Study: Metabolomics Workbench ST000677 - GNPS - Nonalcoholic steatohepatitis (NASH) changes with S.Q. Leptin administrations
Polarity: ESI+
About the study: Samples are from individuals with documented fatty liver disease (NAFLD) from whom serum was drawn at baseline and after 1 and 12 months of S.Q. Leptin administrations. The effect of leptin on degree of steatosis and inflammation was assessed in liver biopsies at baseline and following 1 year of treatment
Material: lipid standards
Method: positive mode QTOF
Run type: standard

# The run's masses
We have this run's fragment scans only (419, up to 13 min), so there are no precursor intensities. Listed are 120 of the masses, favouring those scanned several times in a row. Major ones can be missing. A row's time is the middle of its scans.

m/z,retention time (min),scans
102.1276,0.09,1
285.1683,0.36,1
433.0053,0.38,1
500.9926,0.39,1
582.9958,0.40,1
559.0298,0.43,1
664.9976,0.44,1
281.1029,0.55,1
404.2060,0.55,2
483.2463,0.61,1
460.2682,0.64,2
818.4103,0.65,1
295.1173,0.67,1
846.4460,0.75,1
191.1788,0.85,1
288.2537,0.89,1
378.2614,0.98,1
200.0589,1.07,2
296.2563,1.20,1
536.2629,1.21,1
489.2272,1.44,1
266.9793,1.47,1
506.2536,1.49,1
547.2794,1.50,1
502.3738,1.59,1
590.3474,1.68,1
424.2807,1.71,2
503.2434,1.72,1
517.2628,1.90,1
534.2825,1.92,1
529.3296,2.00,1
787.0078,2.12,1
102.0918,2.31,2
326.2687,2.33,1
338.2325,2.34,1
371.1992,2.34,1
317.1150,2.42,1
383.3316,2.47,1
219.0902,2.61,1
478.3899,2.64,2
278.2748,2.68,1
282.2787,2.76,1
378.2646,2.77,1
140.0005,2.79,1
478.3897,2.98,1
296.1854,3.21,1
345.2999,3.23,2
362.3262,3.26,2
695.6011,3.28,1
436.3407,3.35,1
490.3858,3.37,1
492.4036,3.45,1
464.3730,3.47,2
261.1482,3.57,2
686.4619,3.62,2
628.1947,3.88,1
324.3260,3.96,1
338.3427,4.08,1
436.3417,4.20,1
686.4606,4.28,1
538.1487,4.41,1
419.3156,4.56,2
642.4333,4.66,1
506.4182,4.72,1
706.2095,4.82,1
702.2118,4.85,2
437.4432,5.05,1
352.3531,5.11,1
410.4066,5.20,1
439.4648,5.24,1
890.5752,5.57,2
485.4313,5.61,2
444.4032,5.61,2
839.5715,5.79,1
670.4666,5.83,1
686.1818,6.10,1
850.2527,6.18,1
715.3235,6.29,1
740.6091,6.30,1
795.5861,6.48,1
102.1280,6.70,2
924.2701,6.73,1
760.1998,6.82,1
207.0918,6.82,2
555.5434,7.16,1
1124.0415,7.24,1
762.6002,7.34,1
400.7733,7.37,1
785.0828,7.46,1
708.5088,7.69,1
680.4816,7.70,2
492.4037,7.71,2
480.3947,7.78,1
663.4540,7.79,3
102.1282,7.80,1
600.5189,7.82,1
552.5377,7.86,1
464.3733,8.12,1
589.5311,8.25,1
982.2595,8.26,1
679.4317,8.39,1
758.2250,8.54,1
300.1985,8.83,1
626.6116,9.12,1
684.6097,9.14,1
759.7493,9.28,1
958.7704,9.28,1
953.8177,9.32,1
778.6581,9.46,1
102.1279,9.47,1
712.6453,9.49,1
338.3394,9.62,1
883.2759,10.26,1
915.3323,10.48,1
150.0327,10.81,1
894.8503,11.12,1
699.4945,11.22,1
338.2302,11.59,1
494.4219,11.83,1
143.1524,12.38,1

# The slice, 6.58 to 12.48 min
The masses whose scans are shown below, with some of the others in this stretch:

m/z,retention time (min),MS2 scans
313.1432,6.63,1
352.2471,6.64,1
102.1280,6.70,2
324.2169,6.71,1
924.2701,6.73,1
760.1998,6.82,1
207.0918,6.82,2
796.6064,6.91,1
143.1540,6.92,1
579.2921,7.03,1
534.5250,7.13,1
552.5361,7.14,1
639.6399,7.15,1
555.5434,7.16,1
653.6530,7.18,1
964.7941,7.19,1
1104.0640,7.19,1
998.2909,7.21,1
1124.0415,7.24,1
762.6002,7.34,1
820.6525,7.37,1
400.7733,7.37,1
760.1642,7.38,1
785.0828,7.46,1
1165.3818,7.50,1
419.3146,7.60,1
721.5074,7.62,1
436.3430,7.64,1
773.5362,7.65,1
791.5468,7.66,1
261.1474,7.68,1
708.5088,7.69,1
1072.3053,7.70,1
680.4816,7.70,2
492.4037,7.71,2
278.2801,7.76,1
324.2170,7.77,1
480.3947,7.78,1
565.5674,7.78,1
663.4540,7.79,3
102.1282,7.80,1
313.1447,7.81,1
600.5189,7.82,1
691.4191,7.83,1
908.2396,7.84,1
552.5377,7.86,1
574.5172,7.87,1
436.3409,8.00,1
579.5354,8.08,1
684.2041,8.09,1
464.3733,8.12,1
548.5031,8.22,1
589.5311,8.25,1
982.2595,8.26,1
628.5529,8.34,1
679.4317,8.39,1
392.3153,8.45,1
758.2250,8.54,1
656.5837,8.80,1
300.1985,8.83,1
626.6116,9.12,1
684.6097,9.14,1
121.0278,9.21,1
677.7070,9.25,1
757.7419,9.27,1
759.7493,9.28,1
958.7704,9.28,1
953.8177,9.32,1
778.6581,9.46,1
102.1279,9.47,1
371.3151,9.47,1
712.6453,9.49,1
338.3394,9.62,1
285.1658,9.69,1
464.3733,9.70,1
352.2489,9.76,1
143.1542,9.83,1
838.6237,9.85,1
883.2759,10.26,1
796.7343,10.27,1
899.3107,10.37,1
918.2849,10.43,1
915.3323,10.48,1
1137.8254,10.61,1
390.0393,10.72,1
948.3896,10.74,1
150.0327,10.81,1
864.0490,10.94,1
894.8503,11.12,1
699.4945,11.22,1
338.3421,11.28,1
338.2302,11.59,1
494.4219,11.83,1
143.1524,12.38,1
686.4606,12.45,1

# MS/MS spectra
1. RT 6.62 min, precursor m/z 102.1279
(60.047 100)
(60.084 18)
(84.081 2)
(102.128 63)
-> Best ion formula, uncertain: C6H16N+.

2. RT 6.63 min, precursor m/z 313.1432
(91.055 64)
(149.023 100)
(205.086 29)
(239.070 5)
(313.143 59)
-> Likely Benzyl butyl phthalate, CCCCOC(=O)c1ccccc1C(=O)OCc1ccccc1 or a close isomer (C19H20O4, [M+H]+).
Possible structures for C19H20O4 [M+H]+ (probability): Benzyl butyl phthalate, CCCCOC(=O)c1ccccc1C(=O)OCc1ccccc1, p=0.45; not listed, p=0.55

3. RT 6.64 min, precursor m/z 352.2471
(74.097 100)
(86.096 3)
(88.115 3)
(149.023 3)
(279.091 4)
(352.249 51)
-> Composition C20H34NO4+; not identified further. This scan alone may not settle the call.

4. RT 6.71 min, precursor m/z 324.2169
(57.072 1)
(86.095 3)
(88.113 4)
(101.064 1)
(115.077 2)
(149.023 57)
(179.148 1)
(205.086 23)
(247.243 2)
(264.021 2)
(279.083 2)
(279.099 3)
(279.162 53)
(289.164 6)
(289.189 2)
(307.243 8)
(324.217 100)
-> Best ion formula, uncertain: C18H30NO4+. The call may need more than this one scan.

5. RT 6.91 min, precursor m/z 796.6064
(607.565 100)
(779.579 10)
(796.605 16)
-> Mass differences fit NH3 to 779.579. Ion C42H87NO10P+, likely [M+NH4]+ of C42H83O10P; structure open.

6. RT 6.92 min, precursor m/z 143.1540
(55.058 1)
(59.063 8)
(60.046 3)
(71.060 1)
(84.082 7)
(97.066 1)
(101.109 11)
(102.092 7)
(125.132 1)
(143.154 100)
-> Best ion formula, uncertain: C8H19N2+. The call may need more than this one scan.

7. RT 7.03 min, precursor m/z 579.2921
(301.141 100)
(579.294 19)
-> Best ion formula, uncertain: C32H44NaO8+.

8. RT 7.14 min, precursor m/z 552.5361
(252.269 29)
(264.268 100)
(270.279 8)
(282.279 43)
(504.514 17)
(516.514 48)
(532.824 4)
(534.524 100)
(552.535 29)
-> ceramide; Cer 18:1;O2/17:0; C35H69NO3; [M+H]+. Double-bond positions are not determined.

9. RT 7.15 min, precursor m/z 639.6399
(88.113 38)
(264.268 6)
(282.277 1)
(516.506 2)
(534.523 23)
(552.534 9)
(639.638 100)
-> Fragments with one fitting formula: 88.113 C5H14N+. Candidate ion formulas, none certain: C40H83N2O3+ 0.32.

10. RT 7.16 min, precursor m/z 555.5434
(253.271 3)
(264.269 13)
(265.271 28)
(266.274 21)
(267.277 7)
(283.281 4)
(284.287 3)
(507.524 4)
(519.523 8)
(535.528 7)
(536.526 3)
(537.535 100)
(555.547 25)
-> Candidate ion formulas, none certain: C34H71N2O3+ 0.65. If right, neutral C34H70N2O3, [M+H]+.

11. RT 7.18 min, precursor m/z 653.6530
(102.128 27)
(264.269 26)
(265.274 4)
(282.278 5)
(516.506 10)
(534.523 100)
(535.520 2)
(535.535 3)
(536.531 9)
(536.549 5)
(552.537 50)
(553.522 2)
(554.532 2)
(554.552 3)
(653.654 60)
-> Fragments with one fitting formula: 102.128 C6H16N+. Candidate ion formulas, none certain: C41H85N2O3+ 0.09.

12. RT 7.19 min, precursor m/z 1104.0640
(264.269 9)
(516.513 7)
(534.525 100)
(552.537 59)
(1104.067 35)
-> Appears at about the same time as scan 8, and the two masses fit one molecule, C35H69NO3, as [M+H]+ there and [2M+H]+ here. The ion is then C70H139N2O6+.

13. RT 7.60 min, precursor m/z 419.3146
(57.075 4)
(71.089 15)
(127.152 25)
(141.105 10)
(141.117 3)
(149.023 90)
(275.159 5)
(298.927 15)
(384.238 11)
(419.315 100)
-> Best ion formula, uncertain: C26H43O4+. This ion alone may not settle the call.

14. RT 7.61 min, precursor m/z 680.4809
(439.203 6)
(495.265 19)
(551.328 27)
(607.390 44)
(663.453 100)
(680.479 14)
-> Mass differences fit NH3 to 663.453. Likely Tris(2,4-di-tert-butylphenyl)phosphate, CC(C)(C)c1ccc(OP(=O)(Oc2ccc(C(C)(C)C)cc2C(C)(C)C)Oc2ccc(C(C)(C)C)cc2C(C)(C)C)c(C(C)(C)C)c1 (C42H63O4P, [M+NH4]+).
Possible structures for C42H63O4P [M+NH4]+ (probability): Tris(2,4-di-tert-butylphenyl)phosphate, CC(C)(C)c1ccc(OP(=O)(Oc2ccc(C(C)(C)C)cc2C(C)(C)C)Oc2ccc(C(C)(C)C)cc2C(C)(C)C)c(C(C)(C)C)c1, p=0.73; tris(3,5-ditert-butylphenyl) phosphate, CC(C)(C)c1cc(OP(=O)(Oc2cc(C(C)(C)C)cc(C(C)(C)C)c2)Oc2cc(C(C)(C)C)cc(C(C)(C)C)c2)cc(C(C)(C)C)c1, p=0.04; not listed, p=0.23

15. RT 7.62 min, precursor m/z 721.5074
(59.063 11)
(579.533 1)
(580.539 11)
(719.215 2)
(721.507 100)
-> Best ion formula, uncertain: C44H70N2O4P+. This ion alone may not settle the call.

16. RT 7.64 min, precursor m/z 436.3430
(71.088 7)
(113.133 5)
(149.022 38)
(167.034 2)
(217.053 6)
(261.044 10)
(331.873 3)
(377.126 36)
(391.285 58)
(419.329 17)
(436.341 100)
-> Mass differences fit C2H7N to 391.285. Ion C26H46NO4+, likely [M+NH4]+ of C26H42O4; structure open.

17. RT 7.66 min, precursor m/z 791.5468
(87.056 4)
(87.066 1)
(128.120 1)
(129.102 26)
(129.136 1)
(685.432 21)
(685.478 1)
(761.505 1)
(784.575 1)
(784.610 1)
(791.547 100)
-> Fragments with one fitting formula: 129.102 C6H13N2O+, 87.056 C3H7N2O+.

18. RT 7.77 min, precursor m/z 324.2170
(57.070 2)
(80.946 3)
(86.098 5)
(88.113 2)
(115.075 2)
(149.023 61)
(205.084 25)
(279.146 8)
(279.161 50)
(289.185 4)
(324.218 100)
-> Best ion formula, uncertain: C18H30NO4+. The call may need more than this one scan.

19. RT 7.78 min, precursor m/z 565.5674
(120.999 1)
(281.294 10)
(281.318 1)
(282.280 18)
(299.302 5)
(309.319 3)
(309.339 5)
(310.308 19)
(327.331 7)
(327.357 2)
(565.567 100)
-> Likely N-[2-(hexadecanoylamino)ethyl]octadecanamide, CCCCCCCCCCCCCCCCCC(=O)NCCNC(=O)CCCCCCCCCCCCCCC or a close isomer (C36H72N2O2, [M+H]+).

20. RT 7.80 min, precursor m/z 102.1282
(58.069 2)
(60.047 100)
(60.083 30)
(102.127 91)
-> Best ion formula, uncertain: C6H16N+.

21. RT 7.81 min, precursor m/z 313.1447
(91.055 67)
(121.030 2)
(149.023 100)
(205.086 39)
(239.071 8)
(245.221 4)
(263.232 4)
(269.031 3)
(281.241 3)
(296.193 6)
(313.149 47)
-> Likely Benzyl butyl phthalate, CCCCOC(=O)c1ccccc1C(=O)OCc1ccccc1 or a close isomer (C19H20O4, [M+H]+).
Possible structures for C19H20O4 [M+H]+ (probability): Benzyl butyl phthalate, CCCCOC(=O)c1ccccc1C(=O)OCc1ccccc1, p=0.45; not listed, p=0.55

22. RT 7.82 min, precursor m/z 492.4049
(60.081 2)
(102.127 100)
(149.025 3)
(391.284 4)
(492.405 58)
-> Best ion formula, uncertain: C30H54NO4+.

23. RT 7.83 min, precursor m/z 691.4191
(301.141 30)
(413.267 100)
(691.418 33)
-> Best ion formula, uncertain: C40H60NaO8+. This scan alone may not settle the call.

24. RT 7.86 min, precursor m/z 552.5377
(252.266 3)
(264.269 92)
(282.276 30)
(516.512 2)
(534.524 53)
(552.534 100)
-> Lipid Cer 18:1;O2/17:0 (C35H69NO3, [M+H]+), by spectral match. Double-bond positions are not determined.

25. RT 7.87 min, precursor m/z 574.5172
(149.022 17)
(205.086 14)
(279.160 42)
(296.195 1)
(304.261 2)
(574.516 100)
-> Elutes with scan 24, and the two masses fit one molecule, C35H69NO3, as [M+H]+ there and [M+Na]+ here. That would make the ion C35H69NNaO3+.

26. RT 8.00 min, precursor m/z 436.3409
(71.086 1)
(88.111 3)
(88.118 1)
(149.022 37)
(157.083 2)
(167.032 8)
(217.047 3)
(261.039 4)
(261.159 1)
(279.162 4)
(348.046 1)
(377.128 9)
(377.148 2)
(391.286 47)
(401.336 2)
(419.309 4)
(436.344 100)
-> Best ion formula, uncertain: C26H46NO4+. This scan alone may not settle the call.

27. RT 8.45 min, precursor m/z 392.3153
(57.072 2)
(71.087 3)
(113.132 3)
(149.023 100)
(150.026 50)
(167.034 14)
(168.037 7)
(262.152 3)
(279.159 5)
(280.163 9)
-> Best ion formula, uncertain: C24H42NO3+. The call may need more than this one scan.

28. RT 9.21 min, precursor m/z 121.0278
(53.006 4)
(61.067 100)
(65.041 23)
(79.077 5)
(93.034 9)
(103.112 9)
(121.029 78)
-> Ion C7H5O2+, likely [M+H]+ of C7H4O2; structure open. Some main peaks are unassigned, so the spectrum may be mixed.

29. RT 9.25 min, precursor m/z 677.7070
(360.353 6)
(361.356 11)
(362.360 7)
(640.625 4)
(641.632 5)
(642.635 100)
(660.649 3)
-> Likely inorganic or metal-containing ion.

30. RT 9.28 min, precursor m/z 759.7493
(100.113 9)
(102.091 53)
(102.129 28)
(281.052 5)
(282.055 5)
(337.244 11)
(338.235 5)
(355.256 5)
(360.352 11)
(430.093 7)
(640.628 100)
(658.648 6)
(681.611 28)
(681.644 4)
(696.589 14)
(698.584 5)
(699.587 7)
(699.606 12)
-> Fragments with one fitting formula: 102.129 C6H16N+, 102.091 C5H12NO+.

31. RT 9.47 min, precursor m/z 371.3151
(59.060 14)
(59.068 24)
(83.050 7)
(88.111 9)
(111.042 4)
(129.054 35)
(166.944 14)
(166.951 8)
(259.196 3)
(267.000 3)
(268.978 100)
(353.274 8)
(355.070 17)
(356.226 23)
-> Best ion formula, uncertain: C22H43O4+. The call may need more than this one scan.

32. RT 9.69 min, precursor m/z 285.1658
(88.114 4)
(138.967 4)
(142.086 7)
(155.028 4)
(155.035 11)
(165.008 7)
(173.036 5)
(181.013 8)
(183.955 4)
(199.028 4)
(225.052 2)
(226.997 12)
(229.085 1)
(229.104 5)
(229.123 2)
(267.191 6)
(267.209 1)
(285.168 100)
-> Mass differences fit C4H8 to 229.104.

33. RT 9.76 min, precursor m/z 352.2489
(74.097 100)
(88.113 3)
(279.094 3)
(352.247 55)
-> Composition C20H34NO4+; not identified further. This scan alone may not settle the call.

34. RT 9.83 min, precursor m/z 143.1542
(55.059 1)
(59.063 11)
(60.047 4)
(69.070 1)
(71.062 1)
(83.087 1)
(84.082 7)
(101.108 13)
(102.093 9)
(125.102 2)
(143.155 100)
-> Mass differences fit C3H6 to 101.108. Best ion formula, uncertain: C8H19N2+. This ion alone may not settle the call.

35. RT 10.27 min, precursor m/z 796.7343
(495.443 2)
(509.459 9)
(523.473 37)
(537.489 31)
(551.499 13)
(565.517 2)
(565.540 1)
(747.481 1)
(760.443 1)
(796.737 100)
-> Best ion formula, uncertain: C49H98NO6+.

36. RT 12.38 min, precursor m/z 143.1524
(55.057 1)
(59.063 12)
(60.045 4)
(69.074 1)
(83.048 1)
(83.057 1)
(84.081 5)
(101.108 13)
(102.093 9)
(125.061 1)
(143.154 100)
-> No confident match or formula.

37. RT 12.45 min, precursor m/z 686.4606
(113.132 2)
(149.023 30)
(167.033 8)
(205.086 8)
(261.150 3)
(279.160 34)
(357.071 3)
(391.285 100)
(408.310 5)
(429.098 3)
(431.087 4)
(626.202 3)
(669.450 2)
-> Candidate ion formulas, none certain: C40H64NO8+ 0.16.

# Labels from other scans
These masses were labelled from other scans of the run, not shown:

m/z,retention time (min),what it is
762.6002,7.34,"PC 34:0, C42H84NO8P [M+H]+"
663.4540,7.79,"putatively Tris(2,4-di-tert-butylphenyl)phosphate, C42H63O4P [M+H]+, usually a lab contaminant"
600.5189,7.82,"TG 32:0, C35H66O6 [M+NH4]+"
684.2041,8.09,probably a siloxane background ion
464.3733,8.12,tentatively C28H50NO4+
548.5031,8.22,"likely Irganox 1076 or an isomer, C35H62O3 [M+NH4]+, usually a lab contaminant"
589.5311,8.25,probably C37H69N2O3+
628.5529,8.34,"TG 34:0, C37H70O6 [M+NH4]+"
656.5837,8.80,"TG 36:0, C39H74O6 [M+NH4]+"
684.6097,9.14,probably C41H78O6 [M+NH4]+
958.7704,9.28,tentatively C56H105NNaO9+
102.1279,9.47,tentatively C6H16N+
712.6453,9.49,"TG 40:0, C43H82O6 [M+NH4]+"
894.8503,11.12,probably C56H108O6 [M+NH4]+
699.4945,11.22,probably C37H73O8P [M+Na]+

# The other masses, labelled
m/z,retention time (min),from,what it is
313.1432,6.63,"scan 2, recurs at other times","likely Benzyl butyl phthalate or an isomer, C19H20O4 [M+H]+, usually a lab contaminant (perhaps background, or a peak's tail)"
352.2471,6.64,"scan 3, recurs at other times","probably C20H34NO4+ (perhaps background, or a peak's tail)"
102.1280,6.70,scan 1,tentatively C6H16N+
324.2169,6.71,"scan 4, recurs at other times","tentatively C18H30NO4+ (perhaps background, or a peak's tail)"
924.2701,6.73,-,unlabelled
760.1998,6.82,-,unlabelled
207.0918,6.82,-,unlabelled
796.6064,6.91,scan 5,probably C42H83O10P [M+NH4]+
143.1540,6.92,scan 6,tentatively C8H19N2+
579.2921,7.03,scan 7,tentatively C32H44NaO8+
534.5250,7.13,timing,probably [M+H-H2O]+ of the molecule that gives 552.5361 (Cer 18:1;O2/17:0)
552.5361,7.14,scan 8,"Cer 18:1;O2/17:0, C35H69NO3 [M+H]+"
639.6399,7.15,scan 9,unlabelled
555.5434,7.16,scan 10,unlabelled
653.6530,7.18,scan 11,unlabelled
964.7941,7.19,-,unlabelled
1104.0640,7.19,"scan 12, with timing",probably [2M+H]+ of the molecule that gives 552.5361 (Cer 18:1;O2/17:0)
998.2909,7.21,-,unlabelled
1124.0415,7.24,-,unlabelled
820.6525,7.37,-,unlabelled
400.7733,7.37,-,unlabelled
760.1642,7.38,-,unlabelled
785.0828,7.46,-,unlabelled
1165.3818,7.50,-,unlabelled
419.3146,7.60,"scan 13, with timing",probably [M+H]+ of the molecule that gives 436.3430 (C26H42O4)
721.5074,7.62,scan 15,tentatively C44H70N2O4P+
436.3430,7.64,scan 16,probably C26H42O4 [M+NH4]+
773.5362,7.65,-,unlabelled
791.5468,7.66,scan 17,unlabelled
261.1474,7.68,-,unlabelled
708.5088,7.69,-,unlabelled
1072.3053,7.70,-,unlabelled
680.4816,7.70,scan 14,"likely Tris(2,4-di-tert-butylphenyl)phosphate, C42H63O4P [M+NH4]+, usually a lab contaminant"
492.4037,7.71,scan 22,tentatively C30H54NO4+
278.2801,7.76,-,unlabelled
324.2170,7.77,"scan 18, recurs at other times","tentatively C18H30NO4+ (perhaps background, or a peak's tail)"
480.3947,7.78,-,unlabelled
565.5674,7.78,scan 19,"likely N-[2-(hexadecanoylamino)ethyl]octadecanamide or an isomer, C36H72N2O2 [M+H]+, usually a lab contaminant"
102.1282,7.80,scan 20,tentatively C6H16N+
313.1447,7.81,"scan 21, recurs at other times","likely Benzyl butyl phthalate or an isomer, C19H20O4 [M+H]+, usually a lab contaminant (perhaps background, or a peak's tail)"
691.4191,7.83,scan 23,tentatively C40H60NaO8+
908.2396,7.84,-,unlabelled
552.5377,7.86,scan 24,"putatively Cer 18:1;O2/17:0, C35H69NO3 [M+H]+"
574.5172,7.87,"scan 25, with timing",probably [M+Na]+ of the molecule that gives 552.5377 (putatively Cer 18:1;O2/17:0)
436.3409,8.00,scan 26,tentatively C26H46NO4+
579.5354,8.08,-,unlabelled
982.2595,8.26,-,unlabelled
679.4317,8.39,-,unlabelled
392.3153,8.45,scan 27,tentatively C24H42NO3+
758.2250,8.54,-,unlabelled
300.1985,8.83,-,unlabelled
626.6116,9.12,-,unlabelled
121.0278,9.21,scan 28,probably C7H4O2 [M+H]+ (the spectrum may be mixed)
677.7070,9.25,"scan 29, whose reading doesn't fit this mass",unlabelled
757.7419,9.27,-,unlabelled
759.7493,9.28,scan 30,unlabelled
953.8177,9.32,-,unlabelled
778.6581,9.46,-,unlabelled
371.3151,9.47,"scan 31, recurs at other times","tentatively C22H43O4+ (perhaps background, or a peak's tail)"
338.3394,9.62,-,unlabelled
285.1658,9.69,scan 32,unlabelled
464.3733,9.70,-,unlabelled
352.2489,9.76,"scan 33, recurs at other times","probably C20H34NO4+ (perhaps background, or a peak's tail)"
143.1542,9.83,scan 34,tentatively C8H19N2+
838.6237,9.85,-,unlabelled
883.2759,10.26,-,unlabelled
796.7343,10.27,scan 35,tentatively C49H98NO6+
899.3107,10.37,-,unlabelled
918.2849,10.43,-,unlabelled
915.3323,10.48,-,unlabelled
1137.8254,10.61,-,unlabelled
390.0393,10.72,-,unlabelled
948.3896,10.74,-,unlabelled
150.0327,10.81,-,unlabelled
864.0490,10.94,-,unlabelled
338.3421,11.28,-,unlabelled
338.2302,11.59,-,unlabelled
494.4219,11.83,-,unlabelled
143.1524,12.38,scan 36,unlabelled
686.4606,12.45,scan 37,unlabelled

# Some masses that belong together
- At 7.14 min, 3 masses probably come from one molecule, Cer 18:1;O2/17:0 (C35H69NO3): 552.5361 [M+H]+, 534.5250 [M+H-H2O]+ and 1104.0640 [2M+H]+.
- At 7.64 min, 2 masses probably come from one molecule, C26H42O4: 436.3430 [M+NH4]+ and 419.3146 [M+H]+.
- At 7.86 min, 2 masses probably come from one molecule, putatively Cer 18:1;O2/17:0 (C35H69NO3): 552.5377 [M+H]+ and 574.5172 [M+Na]+.